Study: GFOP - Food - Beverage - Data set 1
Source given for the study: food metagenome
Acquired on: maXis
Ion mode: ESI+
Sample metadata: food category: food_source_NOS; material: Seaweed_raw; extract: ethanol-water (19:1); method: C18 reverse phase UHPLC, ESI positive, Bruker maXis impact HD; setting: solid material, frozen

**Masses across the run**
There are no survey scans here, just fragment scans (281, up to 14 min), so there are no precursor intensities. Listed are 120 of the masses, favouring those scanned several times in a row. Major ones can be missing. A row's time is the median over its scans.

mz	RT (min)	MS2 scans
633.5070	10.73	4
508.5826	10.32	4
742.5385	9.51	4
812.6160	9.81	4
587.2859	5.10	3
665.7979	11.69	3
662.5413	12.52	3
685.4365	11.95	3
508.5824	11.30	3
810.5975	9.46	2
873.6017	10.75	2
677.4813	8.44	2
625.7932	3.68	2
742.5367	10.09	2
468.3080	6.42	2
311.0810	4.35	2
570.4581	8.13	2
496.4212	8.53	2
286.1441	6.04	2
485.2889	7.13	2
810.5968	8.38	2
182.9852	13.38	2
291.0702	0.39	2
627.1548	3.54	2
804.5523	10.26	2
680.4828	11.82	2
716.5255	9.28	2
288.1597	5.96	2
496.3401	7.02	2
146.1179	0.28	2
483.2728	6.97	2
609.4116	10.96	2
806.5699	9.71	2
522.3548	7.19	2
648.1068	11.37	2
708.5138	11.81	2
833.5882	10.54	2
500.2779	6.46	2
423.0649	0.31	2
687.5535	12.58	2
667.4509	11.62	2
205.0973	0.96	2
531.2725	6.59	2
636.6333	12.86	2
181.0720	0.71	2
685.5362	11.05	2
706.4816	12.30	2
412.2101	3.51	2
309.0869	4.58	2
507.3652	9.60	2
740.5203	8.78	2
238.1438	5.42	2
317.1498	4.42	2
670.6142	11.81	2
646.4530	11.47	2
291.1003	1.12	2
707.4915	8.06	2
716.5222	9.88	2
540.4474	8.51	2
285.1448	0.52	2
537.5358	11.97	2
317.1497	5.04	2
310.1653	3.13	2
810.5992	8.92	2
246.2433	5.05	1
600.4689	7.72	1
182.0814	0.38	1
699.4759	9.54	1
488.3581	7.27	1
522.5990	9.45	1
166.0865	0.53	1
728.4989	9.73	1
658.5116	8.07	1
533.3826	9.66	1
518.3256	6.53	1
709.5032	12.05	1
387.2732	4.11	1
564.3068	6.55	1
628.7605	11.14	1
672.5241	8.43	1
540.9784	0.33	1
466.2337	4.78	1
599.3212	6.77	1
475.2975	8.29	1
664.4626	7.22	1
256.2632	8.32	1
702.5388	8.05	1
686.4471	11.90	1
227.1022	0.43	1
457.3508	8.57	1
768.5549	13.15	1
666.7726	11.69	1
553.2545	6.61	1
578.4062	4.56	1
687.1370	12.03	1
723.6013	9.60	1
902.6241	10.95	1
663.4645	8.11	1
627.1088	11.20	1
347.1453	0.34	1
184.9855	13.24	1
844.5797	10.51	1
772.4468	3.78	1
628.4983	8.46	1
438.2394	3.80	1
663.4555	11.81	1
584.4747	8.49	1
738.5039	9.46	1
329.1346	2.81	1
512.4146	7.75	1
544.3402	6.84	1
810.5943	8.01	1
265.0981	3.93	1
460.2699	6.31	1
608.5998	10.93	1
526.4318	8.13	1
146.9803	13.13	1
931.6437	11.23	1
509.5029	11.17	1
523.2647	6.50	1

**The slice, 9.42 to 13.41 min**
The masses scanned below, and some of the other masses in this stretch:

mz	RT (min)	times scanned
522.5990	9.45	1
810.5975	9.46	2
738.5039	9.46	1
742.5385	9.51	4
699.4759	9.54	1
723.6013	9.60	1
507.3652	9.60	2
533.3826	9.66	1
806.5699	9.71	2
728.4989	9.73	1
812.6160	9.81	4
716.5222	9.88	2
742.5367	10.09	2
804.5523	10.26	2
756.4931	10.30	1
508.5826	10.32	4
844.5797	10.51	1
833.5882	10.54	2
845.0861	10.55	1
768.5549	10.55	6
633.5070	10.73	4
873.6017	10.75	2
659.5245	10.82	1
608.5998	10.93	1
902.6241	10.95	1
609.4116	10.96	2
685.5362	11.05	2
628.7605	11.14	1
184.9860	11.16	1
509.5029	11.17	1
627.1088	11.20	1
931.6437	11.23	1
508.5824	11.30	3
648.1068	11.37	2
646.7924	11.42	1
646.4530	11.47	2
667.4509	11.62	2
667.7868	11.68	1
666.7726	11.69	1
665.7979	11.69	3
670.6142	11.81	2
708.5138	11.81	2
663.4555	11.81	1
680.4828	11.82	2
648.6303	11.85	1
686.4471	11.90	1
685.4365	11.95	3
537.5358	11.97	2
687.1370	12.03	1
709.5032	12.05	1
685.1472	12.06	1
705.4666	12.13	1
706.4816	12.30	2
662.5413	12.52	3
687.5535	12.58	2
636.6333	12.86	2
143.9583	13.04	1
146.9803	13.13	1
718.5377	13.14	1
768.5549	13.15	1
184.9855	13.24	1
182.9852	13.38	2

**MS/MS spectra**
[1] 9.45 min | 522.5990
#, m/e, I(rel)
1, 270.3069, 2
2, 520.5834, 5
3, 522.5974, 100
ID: Ion formula C36H76N+; adduct and structure open. This scan alone may not settle the call.

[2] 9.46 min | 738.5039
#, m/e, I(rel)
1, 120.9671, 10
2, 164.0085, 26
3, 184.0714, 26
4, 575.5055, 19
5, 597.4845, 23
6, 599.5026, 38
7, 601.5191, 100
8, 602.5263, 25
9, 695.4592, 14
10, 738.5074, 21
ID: Ion formula probably C39H74NNaO8P+. Class: Glycerophospholipids.
Peaks: 738.5074 C39H74NNaO8P+ precursor; 602.5263 C35H73NO4P+; 601.5191 C37H70NaO4+; 599.5026 C37H68NaO4+; 597.4845 C37H66NaO4+; 575.5055 C37H67O4+; 164.0085 C2H8NNaO4P+

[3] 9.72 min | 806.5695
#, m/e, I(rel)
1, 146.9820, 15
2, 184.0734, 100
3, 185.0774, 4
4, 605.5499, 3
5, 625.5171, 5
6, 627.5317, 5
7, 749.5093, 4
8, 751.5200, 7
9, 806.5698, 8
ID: Likely formula C46H80NO8P ([M+H]+, ion C46H81NO8P+).
Peaks: 806.5698 C46H81NO8P+ precursor; 184.0734 C5H15NO4P+

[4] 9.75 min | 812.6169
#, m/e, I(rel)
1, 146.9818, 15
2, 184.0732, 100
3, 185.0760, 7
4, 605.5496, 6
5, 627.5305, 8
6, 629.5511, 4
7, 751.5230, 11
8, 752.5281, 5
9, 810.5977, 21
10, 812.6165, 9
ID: Likely formula C46H86NO8P ([M+H]+, ion C46H87NO8P+).
Peaks: 812.6165 C46H87NO8P+ precursor; 605.5496 C39H73O4+; 184.0732 C5H15NO4P+

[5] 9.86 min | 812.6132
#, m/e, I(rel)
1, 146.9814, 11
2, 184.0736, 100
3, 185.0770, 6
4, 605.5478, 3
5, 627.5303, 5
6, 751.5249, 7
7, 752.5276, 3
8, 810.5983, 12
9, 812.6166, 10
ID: Ion formula C44H88NNaO8P+; adduct and structure open. This ion alone may not settle the call.
Peaks: 812.6166 C44H88NNaO8P+ precursor; 146.9814 C2H5NaO4P+

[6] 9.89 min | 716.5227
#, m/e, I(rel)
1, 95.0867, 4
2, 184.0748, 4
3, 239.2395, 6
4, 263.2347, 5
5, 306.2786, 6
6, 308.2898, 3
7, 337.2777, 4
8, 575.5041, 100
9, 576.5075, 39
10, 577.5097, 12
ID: Lipid: PE 34:2 (C39H74NO8P, [M+H]+).
Peaks: 575.5041 C37H67O4+; 306.2786 C20H36NO+

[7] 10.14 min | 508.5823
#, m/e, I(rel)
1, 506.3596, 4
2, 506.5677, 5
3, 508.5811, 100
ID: Ion formula C35H74N+; adduct and structure open.

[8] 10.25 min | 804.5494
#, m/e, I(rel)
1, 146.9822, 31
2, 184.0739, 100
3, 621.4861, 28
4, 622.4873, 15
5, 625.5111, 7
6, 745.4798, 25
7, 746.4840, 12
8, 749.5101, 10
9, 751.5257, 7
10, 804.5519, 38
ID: Ion formula C44H80NNaO8P+; adduct and structure open.
Peaks: 804.5519 C44H80NNaO8P+ precursor; 745.4798 C41H71NaO8P+ loss of C3H9N; 146.9822 C2H5NaO4P+

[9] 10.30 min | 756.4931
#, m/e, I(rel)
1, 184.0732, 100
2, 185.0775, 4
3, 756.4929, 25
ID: Tentatively the lipid PC 36:8 (C44H72NO8P, [M+H-H2O]+). This scan alone may not settle the call.
Peaks: 756.4929 C44H71NO7P+ precursor; 184.0732 C5H15NO4P+

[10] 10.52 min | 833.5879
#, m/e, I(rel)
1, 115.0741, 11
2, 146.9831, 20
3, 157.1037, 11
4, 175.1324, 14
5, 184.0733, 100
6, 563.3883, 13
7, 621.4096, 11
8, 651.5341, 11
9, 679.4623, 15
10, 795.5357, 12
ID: Tentatively the lipid PC 40:7 (C48H82NO8P, [M+H]+). The selected precursor is its M+1 isotope peak.

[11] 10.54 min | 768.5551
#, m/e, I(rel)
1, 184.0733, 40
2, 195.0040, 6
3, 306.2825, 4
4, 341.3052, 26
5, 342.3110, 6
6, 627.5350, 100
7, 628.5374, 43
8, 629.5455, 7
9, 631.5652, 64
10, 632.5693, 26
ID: Ion formula C43H79NO8P+; adduct and structure open.
Peaks: 631.5652 C41H75O4+; 627.5350 C41H71O4+; 341.3052 C21H41O3+; 184.0733 C5H15NO4P+

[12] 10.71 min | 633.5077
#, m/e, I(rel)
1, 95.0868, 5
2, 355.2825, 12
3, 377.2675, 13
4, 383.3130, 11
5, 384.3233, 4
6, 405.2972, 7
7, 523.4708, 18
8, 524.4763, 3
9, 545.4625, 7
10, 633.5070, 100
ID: Likely formula C37H70O6 ([M+Na]+, ion C37H70NaO6+). Class: Glycerolipids.
Peaks: 633.5070 C37H70NaO6+ precursor; 405.2972 C23H42NaO4+; 383.3130 C21H44NaO4+; 377.2675 C21H38NaO4+; 355.2825 C19H40NaO4+

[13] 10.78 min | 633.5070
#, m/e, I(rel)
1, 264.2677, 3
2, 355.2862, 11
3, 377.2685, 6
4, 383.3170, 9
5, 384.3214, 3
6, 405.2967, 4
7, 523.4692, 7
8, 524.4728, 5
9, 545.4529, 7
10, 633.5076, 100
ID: Likely formula C37H70O6 ([M+Na]+, ion C37H70NaO6+).
Peaks: 633.5076 C37H70NaO6+ precursor; 545.4529 C33H62NaO4+ loss of C4H8O2; 523.4692 C31H64NaO4+; 405.2967 C23H42NaO4+; 383.3170 C23H43O4+; 355.2862 C21H39O4+

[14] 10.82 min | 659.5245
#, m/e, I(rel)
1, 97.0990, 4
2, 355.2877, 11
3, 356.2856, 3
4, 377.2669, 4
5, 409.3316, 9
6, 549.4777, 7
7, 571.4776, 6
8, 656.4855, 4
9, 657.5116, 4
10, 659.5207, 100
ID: Ion formula C39H72NaO6+; adduct and structure open.

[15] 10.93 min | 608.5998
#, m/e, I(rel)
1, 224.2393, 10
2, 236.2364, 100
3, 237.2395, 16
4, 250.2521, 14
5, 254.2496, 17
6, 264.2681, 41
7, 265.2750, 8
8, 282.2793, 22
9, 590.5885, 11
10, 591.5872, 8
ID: Lipid: Cer 39:1;O2 (C39H77NO3, [M+H]+).
Peaks: 590.5885 C39H76NO2+ loss of H2O; 282.2793 C18H36NO+; 264.2681 C18H34N+; 250.2521 C17H32N+

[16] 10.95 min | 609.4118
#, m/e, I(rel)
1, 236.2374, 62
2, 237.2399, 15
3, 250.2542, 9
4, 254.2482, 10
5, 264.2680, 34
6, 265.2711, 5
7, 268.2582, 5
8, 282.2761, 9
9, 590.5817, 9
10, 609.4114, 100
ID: Tentative formulas, best first: C33H57N2O8+, score 0.23.

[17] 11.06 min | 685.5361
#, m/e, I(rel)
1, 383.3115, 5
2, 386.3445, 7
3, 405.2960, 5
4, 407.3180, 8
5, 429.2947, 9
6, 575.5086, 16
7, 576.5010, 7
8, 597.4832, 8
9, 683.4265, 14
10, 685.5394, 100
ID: Ion formula C41H74NaO6+; adduct and structure open. This scan alone may not settle the call.

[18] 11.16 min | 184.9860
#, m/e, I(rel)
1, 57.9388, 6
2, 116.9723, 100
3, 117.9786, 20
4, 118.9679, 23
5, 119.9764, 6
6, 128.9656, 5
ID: Likely inorganic or metal-containing ion.

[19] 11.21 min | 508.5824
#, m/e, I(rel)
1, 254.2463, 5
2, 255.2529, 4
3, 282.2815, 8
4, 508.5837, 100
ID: Ion formula probably C35H74N+.

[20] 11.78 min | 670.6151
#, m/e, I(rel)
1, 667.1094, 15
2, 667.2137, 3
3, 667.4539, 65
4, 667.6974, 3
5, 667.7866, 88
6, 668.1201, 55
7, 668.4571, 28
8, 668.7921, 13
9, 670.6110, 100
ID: Ion formula probably C42H81NNaO3+. This ion alone may not settle the call. Some main peaks are unassigned, so the spectrum may be mixed.

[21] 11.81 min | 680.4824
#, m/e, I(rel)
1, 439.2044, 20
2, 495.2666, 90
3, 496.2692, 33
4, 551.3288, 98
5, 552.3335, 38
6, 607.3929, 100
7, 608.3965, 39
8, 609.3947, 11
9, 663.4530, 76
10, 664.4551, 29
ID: [M+NH4]+ of C42H63O4P, probably Tris(2,4-di-tert-butylphenyl)phosphate, CC(C)(C)c1ccc(OP(=O)(Oc2ccc(C(C)(C)C)cc2C(C)(C)C)Oc2ccc(C(C)(C)C)cc2C(C)(C)C)c(C(C)(C)C)c1. Class: Organic phosphoric acids and derivatives.
Peaks: 663.4530 C42H64O4P+ loss of NH3; 607.3929 C38H56O4P+ loss of C4H11N; 551.3288 C34H48O4P+; 495.2666 C30H40O4P+; 439.2044 C26H32O4P+
Chance of each structure for C42H63O4P [M+NH4]+: Tris(2,4-di-tert-butylphenyl)phosphate, CC(C)(C)c1ccc(OP(=O)(Oc2ccc(C(C)(C)C)cc2C(C)(C)C)Oc2ccc(C(C)(C)C)cc2C(C)(C)C)c(C(C)(C)C)c1 0.80; something else 0.20

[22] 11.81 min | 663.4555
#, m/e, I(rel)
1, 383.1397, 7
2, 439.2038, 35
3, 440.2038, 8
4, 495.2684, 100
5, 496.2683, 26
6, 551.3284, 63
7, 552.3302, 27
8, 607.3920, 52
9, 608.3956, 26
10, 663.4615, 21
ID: Appears at about the same time as scan 21, and the two masses fit one molecule, C42H63O4P, as [M+NH4]+ there and [M+H]+ here. Putatively Tris(2,4-di-tert-butylphenyl)phosphate (C42H63O4P, [M+H]+): CC(C)(C)c1ccc(OP(=O)(Oc2ccc(C(C)(C)C)cc2C(C)(C)C)Oc2ccc(C(C)(C)C)cc2C(C)(C)C)c(C(C)(C)C)c1.
Peaks: 663.4615 C42H64O4P+ precursor; 607.3920 C38H56O4P+ loss of C4H8; 551.3284 C34H48O4P+; 495.2684 C30H40O4P+; 439.2038 C26H32O4P+; 383.1397 C22H24O4P+

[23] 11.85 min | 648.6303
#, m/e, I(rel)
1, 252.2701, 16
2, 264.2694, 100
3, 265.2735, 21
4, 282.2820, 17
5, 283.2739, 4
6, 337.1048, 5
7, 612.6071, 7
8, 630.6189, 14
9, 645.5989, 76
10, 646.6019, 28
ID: Lipid Cer 42:2;O2 (C42H81NO3, [M+H]+); chains and positions are not fixed. Some main peaks are unassigned, so the spectrum may be mixed.

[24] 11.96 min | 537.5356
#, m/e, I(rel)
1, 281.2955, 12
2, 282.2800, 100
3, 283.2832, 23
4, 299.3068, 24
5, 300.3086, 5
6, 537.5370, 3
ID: [M+H]+ of C34H68N2O2; a weak lead is N-[2-(hexadecanoylamino)ethyl]hexadecanamide, CCCCCCCCCCCCCCCC(=O)NCCNC(=O)CCCCCCCCCCCCCCC or something close to it. Class: Fatty Acyls.
Peaks: 537.5370 C34H69N2O2+ precursor; 299.3068 C18H39N2O+; 282.2800 C18H36NO+; 281.2955 C18H37N2+

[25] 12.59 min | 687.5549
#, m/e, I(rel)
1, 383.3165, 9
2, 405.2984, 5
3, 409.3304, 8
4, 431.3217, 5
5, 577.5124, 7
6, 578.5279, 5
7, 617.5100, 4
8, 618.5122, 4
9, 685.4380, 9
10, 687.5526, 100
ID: Likely formula C41H76O6 ([M+Na]+, ion C41H76NaO6+). Class: Glycerolipids.
Peaks: 687.5526 C41H76NaO6+ precursor; 617.5100 C37H70NaO5+ loss of C4H6O; 405.2984 C23H42NaO4+; 383.3165 C23H43O4+

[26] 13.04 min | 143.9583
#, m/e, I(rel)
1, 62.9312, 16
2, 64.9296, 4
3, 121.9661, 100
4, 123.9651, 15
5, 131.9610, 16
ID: Likely inorganic or metal-containing ion.

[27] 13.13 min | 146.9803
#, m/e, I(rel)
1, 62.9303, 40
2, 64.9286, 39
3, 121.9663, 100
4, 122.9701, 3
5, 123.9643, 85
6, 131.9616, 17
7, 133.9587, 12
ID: Likely inorganic or metal-containing ion.

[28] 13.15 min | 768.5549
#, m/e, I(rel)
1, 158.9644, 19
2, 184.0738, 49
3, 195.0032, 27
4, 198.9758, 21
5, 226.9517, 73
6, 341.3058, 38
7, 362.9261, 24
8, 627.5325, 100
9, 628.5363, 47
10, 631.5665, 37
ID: Ion formula C43H79NO8P+; adduct and structure open.
Peaks: 631.5665 C41H75O4+; 627.5325 C41H71O4+; 341.3058 C21H41O3+; 184.0738 C5H15NO4P+

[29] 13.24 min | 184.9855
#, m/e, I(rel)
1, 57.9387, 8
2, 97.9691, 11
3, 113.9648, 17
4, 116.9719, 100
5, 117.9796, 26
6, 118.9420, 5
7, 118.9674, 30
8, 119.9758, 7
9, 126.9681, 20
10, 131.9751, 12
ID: Likely inorganic or metal-containing ion.

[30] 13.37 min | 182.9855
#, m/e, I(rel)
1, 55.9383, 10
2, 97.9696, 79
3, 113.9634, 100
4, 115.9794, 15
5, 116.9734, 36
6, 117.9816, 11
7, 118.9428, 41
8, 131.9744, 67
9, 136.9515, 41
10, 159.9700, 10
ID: Likely inorganic or metal-containing ion.

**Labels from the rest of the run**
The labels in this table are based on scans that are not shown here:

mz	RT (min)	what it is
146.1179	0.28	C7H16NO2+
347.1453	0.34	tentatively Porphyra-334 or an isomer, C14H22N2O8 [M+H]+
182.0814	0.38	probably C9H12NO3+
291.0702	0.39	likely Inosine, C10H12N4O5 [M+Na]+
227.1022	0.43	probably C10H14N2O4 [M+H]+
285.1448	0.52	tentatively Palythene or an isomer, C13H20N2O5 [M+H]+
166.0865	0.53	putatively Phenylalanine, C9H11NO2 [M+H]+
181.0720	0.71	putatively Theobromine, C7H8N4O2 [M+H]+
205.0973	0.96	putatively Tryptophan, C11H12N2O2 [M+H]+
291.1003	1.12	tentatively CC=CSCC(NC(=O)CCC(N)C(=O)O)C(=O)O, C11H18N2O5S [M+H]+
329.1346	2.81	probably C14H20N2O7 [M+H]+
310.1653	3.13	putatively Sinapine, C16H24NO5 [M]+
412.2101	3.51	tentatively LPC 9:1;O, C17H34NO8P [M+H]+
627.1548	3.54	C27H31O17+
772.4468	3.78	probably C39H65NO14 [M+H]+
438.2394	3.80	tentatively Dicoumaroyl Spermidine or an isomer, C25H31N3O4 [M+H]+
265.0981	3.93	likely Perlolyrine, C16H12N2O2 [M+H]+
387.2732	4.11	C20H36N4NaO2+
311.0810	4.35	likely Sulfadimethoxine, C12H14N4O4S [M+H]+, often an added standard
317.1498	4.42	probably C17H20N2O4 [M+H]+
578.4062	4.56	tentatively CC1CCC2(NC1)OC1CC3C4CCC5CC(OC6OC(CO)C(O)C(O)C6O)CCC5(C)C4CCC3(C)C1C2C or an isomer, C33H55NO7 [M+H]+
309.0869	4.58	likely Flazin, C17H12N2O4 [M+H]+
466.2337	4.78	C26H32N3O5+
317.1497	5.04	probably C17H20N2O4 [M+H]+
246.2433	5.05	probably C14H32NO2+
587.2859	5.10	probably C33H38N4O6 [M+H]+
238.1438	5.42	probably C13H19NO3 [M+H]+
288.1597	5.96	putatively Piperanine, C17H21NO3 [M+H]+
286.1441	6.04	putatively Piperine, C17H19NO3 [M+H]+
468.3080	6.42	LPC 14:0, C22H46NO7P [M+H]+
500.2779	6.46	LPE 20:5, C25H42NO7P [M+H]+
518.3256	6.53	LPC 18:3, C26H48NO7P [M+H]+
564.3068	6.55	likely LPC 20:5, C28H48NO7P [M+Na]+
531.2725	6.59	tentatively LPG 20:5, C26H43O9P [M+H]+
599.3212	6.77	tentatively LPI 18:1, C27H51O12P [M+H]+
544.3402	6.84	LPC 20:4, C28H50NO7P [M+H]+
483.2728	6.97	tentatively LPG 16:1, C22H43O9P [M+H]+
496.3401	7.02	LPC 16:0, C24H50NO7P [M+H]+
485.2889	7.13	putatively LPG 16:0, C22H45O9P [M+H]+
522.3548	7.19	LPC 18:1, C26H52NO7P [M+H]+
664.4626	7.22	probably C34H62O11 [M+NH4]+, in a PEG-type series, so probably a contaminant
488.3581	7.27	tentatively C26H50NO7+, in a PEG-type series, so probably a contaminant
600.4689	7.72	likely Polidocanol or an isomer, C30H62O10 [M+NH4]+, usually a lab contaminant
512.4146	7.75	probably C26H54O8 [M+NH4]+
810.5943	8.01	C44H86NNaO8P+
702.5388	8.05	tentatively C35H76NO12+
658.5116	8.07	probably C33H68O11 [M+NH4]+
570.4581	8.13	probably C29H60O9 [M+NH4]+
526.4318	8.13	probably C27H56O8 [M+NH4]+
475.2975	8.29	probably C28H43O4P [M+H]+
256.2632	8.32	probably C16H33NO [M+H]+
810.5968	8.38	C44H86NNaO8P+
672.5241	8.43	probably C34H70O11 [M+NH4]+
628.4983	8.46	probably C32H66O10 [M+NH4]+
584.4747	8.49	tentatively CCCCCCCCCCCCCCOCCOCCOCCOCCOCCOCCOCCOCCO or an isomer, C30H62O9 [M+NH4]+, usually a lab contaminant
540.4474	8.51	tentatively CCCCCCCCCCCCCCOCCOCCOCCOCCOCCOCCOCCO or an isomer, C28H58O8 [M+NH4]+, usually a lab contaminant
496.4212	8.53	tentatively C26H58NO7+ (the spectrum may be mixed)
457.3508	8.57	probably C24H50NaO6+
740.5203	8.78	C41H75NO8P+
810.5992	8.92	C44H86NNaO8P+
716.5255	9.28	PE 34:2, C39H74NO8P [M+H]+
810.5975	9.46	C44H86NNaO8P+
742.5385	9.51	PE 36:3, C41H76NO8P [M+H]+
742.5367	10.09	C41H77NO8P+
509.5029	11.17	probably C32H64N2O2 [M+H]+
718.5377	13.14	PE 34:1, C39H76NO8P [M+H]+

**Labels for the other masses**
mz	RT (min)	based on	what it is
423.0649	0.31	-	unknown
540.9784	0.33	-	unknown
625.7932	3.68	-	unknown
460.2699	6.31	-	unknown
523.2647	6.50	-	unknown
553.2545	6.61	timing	probably [M+Na]+ of the molecule that gives 531.2725 (tentatively LPG 20:5)
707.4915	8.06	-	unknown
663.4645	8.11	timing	probably [M+Na]+ of the molecule that gives 658.5116 (C33H68O11)
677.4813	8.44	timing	probably [M+Na]+ of the molecule that gives 672.5241 (C34H70O11)
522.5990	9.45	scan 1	probably C36H76N+
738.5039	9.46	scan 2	tentatively C39H74NNaO8P+
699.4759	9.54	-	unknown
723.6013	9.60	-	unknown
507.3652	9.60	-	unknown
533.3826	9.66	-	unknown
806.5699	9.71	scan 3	probably C46H80NO8P [M+H]+
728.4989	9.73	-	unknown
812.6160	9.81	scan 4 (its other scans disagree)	probably C46H86NO8P [M+H]+
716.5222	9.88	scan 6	PE 34:2, C39H74NO8P [M+H]+
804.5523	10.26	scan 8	C44H80NNaO8P+
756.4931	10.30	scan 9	tentatively PC 36:8, C44H72NO8P [M+H-H2O]+
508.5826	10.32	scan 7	probably C35H74N+
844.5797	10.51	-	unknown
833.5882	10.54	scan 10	perhaps an isotope peak of C48H83NO8P+
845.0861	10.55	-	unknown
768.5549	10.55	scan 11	C43H79NO8P+
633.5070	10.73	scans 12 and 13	probably C37H70O6 [M+Na]+
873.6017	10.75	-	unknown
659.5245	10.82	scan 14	probably C39H72NaO6+
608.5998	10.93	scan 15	Cer 39:1;O2, C39H77NO3 [M+H]+
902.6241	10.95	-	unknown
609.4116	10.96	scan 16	unknown
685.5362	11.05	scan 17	probably C41H74NaO6+
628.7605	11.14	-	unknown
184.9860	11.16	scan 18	probably an inorganic or metal-containing ion
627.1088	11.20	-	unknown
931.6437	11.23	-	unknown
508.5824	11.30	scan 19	tentatively C35H74N+
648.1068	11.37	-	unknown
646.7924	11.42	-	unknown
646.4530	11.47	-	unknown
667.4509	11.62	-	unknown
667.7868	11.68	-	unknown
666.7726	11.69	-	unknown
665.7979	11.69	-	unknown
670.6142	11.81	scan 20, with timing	probably [M+Na]+ of the molecule that gives 648.6303 (likely Cer 42:2;O2)
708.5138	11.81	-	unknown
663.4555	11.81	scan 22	putatively Tris(2,4-di-tert-butylphenyl)phosphate, C42H63O4P [M+H]+, usually a lab contaminant
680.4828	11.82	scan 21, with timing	probably [M+NH4]+ of the molecule that gives 663.4555 (putatively Tris(2,4-di-tert-butylphenyl)phosphate), usually a lab contaminant
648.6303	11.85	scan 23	likely Cer 42:2;O2, C42H81NO3 [M+H]+ (the spectrum may be mixed)
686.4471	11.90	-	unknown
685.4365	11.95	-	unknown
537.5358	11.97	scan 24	tentatively N-[2-(hexadecanoylamino)ethyl]hexadecanamide or an isomer, C34H68N2O2 [M+H]+, usually a lab contaminant
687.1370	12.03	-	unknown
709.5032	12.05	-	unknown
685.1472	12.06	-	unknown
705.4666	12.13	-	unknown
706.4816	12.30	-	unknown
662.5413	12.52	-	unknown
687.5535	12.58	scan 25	probably C41H76O6 [M+Na]+
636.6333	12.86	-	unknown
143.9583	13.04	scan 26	probably an inorganic or metal-containing ion
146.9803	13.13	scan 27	probably an inorganic or metal-containing ion
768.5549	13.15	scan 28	C43H79NO8P+
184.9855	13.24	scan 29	probably an inorganic or metal-containing ion
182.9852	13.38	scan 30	probably an inorganic or metal-containing ion

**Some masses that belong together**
- At 6.59 min, 2 masses probably come from one molecule, tentatively LPG 20:5 (C26H43O9P): 531.2725 [M+H]+ and 553.2545 [M+Na]+.
- At 8.07 min, 2 masses probably come from one molecule, C33H68O11: 658.5116 [M+NH4]+ and 663.4645 [M+Na]+.
- At 8.43 min, 2 masses probably come from one molecule, C34H70O11: 672.5241 [M+NH4]+ and 677.4813 [M+Na]+.
- At 11.81 min, 2 masses probably come from one molecule, putatively Tris(2,4-di-tert-butylphenyl)phosphate (C42H63O4P), usually a lab contaminant: 663.4555 [M+H]+ and 680.4828 [M+NH4]+.
- At 11.85 min, 2 masses probably come from one molecule, likely Cer 42:2;O2 (C42H81NO3): 648.6303 [M+H]+ and 670.6142 [M+Na]+.